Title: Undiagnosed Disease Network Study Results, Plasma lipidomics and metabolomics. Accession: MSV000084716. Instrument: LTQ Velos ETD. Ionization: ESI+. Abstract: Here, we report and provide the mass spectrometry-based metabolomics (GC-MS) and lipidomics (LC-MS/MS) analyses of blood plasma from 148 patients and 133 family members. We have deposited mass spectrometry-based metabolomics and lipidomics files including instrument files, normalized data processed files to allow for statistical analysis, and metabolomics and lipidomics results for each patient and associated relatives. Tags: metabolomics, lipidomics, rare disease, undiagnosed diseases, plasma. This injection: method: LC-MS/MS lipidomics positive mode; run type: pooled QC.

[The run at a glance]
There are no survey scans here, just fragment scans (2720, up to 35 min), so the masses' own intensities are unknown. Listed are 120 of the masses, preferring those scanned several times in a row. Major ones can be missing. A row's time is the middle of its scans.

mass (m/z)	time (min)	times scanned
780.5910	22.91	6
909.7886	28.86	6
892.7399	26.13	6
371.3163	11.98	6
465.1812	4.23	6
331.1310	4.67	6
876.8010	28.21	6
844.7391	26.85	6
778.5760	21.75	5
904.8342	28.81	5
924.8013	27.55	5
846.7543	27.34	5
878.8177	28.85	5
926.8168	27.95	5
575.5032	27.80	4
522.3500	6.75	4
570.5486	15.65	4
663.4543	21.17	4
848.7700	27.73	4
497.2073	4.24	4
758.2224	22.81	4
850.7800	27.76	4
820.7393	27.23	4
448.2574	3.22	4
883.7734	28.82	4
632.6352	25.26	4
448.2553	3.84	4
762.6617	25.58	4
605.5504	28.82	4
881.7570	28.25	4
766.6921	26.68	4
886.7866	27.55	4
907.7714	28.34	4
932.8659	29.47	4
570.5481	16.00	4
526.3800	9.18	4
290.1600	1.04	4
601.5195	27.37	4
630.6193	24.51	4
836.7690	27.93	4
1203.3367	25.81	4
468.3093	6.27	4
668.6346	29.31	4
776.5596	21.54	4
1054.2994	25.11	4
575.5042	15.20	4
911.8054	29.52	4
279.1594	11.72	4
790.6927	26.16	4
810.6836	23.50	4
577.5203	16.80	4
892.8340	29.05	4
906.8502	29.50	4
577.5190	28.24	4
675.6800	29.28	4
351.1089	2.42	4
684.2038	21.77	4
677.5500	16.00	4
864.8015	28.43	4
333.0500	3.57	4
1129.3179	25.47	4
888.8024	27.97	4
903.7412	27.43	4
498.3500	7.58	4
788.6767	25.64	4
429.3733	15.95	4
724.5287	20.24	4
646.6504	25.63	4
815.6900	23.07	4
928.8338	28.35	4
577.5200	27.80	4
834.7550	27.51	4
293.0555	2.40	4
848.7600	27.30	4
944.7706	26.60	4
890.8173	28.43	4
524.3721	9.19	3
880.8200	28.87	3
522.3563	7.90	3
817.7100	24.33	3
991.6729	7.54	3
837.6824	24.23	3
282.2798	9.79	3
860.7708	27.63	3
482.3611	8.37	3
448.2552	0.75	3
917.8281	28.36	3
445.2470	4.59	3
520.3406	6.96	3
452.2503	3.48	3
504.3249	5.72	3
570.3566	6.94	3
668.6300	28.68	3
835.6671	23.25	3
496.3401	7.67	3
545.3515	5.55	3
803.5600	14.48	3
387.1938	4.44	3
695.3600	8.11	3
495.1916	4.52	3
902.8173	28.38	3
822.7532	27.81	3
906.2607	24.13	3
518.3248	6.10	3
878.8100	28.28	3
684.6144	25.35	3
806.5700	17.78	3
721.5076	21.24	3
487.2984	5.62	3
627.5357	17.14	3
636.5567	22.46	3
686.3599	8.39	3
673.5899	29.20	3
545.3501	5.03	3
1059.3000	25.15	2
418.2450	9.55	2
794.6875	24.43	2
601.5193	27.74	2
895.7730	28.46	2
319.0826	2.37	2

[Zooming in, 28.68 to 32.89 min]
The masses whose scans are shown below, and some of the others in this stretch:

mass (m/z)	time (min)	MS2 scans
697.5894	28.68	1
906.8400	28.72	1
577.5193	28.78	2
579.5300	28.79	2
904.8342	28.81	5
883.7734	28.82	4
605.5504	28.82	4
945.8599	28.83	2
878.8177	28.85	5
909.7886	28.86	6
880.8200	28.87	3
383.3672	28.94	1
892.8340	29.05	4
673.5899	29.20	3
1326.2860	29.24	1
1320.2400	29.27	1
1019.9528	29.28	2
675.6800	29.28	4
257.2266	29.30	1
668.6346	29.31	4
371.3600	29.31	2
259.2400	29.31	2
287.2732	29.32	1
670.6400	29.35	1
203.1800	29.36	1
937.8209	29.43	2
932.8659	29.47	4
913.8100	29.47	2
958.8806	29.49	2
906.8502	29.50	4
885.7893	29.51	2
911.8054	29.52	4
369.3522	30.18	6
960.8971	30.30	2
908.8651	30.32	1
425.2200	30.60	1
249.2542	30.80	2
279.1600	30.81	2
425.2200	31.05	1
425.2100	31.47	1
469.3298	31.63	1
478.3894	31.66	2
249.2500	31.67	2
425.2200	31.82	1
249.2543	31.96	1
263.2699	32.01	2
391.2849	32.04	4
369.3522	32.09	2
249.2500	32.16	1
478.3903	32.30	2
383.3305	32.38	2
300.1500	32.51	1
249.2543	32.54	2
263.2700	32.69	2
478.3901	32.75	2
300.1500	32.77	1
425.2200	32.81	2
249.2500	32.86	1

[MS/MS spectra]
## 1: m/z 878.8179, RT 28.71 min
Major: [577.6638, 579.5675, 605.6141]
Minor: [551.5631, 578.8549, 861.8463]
Tentative composition C55H108NO6+. A better scan would help confirm this.
Peaks: 577.6638 C41H85+

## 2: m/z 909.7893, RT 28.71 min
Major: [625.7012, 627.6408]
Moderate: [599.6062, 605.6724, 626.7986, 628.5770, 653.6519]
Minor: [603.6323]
Ion C57H106NaO6+, likely [M+Na]+ of C57H106O6; structure open. Class: Glycerolipids. A better scan would help confirm this.
Peaks: 627.6408 C42H84NaO+

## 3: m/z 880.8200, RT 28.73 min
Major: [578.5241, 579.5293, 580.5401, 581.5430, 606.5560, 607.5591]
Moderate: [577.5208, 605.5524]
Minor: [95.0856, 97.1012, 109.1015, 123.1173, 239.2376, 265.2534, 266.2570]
Tentative composition C55H108NO6+. What was isolated is the M+2 isotope of that ion.

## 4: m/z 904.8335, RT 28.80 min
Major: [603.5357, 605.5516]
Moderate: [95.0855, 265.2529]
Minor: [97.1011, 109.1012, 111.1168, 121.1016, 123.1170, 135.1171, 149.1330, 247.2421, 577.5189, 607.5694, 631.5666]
Elutes with scan 2, and the two masses fit one molecule, C57H106O6, as [M+Na]+ there and [M+NH4]+ here. triacylglycerol; TG 54:2; C57H106O6; [M+NH4]+.
Peaks: 95.0855 C7H11+; 97.1011 C7H13+; 109.1012 C8H13+; 111.1168 C8H15+; 121.1016 C9H13+; 123.1170 C9H15+; 135.1171 C10H15+; 149.1330 C11H17+; 247.2421 C18H31+; 265.2529 C18H33O+; 577.5189 C37H69O4+; 603.5357 C39H71O4+; 605.5516 C39H73O4+; 607.5694 C39H75O4+; 631.5666 C41H75O4+

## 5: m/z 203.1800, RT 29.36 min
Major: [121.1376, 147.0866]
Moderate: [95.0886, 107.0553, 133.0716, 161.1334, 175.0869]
Neutral losses: C3H6 to 161.1334. Low-mass fragments fit 161.1334 C12H17+.

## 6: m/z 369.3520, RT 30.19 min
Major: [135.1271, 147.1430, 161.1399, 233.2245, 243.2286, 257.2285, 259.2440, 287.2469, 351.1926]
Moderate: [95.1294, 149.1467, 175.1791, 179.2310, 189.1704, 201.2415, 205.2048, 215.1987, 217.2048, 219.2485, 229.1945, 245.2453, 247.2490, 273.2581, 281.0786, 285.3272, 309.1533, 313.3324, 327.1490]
Ion formula C27H45+; adduct and structure open. A better scan would help confirm this. Some main peaks are unassigned, so the spectrum may be mixed.

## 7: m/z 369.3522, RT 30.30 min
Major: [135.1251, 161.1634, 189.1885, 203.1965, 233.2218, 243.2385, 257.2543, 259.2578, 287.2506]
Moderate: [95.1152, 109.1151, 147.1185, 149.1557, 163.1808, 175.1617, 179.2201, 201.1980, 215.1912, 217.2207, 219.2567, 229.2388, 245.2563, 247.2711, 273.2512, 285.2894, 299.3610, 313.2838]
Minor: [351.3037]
Tentative composition C27H45+. A better scan would help confirm this. Some main peaks are unassigned, so the spectrum may be mixed.

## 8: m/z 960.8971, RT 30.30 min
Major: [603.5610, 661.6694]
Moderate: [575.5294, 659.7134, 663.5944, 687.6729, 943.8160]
Ion formula C61H118NO6+; adduct and structure open. A better scan would help confirm this.

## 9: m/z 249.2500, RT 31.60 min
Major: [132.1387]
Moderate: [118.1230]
Not annotated.

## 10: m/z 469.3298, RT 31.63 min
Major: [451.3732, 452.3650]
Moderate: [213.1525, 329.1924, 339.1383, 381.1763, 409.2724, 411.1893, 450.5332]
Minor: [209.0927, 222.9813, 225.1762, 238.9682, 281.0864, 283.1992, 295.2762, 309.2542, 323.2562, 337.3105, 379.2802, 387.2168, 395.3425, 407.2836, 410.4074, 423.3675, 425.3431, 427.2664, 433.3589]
Tentative composition C28H46NaO4+. Another ion of the same compound would help confirm this.

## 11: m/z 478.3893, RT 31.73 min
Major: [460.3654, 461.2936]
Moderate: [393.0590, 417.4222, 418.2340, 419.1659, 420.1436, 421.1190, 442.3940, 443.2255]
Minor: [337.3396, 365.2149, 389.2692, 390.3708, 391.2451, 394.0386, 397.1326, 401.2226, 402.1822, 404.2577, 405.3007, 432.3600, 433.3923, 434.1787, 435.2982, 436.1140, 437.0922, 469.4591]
Tentative composition C29H52NO4+. A better scan would help confirm this. Some main peaks are unassigned, so the spectrum may be mixed.

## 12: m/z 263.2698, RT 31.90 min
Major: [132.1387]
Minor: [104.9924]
Tentative composition C14H35N2O2+.
Peaks: 132.1387 C7H18NO+

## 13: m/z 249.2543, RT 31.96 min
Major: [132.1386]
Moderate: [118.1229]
Low-mass fragments fit 132.1386 C7H18NO+, 118.1229 C6H16NO+.

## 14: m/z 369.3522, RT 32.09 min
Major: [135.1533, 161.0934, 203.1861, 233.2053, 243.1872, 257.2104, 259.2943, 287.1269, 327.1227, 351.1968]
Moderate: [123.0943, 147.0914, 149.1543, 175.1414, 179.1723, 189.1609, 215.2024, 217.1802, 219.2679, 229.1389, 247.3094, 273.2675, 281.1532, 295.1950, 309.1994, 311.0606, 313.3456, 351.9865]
Ion formula C27H45+; adduct and structure open. A better scan would help confirm this. Some main peaks are unassigned, so the spectrum may be mixed.

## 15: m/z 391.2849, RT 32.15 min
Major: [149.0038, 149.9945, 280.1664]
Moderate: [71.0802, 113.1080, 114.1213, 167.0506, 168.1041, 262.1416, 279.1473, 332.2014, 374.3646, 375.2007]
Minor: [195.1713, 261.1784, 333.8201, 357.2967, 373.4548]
Tentative composition C24H39O4+. A better scan would help confirm this. Some main peaks are unassigned, so the spectrum may be mixed.

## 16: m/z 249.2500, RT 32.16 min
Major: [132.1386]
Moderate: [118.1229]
No confident match or formula.

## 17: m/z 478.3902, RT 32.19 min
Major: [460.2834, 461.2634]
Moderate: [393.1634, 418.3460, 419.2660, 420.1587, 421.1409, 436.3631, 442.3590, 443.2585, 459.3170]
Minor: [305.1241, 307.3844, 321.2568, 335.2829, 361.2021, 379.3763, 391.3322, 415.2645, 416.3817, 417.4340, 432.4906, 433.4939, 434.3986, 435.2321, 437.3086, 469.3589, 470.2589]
Tentative composition C29H52NO4+. A better scan would help confirm this. Some main peaks are unassigned, so the spectrum may be mixed.

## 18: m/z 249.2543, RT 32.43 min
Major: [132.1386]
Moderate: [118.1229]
Low-mass fragments fit 132.1386 C7H18NO+, 118.1229 C6H16NO+.

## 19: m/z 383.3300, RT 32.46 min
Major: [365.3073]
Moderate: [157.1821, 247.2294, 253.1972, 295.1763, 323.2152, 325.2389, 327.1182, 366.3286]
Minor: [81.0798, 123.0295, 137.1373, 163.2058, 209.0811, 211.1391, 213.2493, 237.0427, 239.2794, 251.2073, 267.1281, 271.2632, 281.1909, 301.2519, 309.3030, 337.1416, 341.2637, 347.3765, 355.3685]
Tentative composition C27H43O+. A better scan would help confirm this.

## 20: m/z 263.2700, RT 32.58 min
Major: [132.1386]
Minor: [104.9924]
Tentative composition C14H35N2O2+.
Peaks: 132.1386 C7H18NO+

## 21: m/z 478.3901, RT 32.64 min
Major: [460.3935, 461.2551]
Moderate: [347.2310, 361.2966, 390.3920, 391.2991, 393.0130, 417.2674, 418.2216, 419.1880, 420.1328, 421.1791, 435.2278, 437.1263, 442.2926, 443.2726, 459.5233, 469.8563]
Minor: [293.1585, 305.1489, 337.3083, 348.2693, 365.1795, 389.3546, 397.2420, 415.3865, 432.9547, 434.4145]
Tentative composition C29H52NO4+. A better scan would help confirm this. Some main peaks are unassigned, so the spectrum may be mixed.

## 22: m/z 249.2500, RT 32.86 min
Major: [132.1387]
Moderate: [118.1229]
Unknown.

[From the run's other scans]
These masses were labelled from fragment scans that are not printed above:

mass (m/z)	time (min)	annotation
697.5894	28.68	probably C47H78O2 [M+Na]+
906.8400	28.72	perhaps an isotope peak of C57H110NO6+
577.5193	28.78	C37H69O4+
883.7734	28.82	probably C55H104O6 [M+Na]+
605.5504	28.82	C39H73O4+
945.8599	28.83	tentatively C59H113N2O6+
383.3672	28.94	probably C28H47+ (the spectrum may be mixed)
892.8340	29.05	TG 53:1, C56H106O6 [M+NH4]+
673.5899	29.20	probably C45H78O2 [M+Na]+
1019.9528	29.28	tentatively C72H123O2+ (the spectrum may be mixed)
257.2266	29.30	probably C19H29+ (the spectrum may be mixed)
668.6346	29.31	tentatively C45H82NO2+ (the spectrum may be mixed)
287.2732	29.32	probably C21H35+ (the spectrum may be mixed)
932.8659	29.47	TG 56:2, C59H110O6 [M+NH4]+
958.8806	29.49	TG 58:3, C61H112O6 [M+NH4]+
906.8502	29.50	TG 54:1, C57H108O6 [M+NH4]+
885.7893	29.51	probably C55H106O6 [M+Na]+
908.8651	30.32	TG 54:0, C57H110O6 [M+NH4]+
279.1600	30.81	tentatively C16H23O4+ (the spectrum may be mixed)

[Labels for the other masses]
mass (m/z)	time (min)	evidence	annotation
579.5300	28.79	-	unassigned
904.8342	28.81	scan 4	TG 54:2, C57H106O6 [M+NH4]+
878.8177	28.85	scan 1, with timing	probably [M+NH4]+ of the molecule that gives 883.7734 (C55H104O6)
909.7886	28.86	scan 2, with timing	probably [M+Na]+ of the molecule that gives 904.8342 (TG 54:2)
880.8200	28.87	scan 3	perhaps an isotope peak of C55H108NO6+
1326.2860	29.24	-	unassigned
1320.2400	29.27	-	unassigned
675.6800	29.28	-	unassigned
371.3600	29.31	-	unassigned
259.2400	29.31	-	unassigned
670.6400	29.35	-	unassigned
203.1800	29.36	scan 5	unassigned
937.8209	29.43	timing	probably [M+Na]+ of the molecule that gives 932.8659 (TG 56:2)
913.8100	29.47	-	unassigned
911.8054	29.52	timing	probably [M+Na]+ of the molecule that gives 906.8502 (TG 54:1)
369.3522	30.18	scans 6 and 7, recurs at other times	probably C27H45+ (the spectrum may be mixed) (perhaps background, or a peak's tail)
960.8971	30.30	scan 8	probably C61H118NO6+
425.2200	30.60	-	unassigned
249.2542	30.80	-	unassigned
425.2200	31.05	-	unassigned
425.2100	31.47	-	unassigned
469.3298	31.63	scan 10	tentatively C28H46NaO4+
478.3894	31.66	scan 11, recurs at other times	tentatively C29H52NO4+ (the spectrum may be mixed) (perhaps background, or a peak's tail)
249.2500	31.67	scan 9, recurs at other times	unassigned (perhaps background, or a peak's tail)
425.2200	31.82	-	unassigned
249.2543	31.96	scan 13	unassigned
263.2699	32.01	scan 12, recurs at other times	tentatively C14H35N2O2+ (perhaps background, or a peak's tail)
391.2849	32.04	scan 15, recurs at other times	tentatively C24H39O4+ (the spectrum may be mixed) (perhaps background, or a peak's tail)
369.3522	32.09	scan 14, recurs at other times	probably C27H45+ (the spectrum may be mixed) (perhaps background, or a peak's tail)
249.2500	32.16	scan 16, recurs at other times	unassigned (perhaps background, or a peak's tail)
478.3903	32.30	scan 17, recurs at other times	tentatively C29H52NO4+ (the spectrum may be mixed) (perhaps background, or a peak's tail)
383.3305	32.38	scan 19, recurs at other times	tentatively C27H43O+ (perhaps background, or a peak's tail)
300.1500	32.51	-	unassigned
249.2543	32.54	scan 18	unassigned
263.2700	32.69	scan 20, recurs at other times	tentatively C14H35N2O2+ (perhaps background, or a peak's tail)
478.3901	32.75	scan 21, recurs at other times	tentatively C29H52NO4+ (the spectrum may be mixed) (perhaps background, or a peak's tail)
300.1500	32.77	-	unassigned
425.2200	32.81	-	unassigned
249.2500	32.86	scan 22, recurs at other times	unassigned (perhaps background, or a peak's tail)

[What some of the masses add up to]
- At 28.81 min, 2 masses probably come from one molecule, TG 54:2 (C57H106O6): 904.8342 [M+NH4]+ and 909.7886 [M+Na]+.
- At 28.82 min, 2 masses probably come from one molecule, C55H104O6: 883.7734 [M+Na]+ and 878.8177 [M+NH4]+.
- At 29.47 min, 2 masses probably come from one molecule, TG 56:2 (C59H110O6): 932.8659 [M+NH4]+ and 937.8209 [M+Na]+.
- At 29.50 min, 2 masses probably come from one molecule, TG 54:1 (C57H108O6): 906.8502 [M+NH4]+ and 911.8054 [M+Na]+.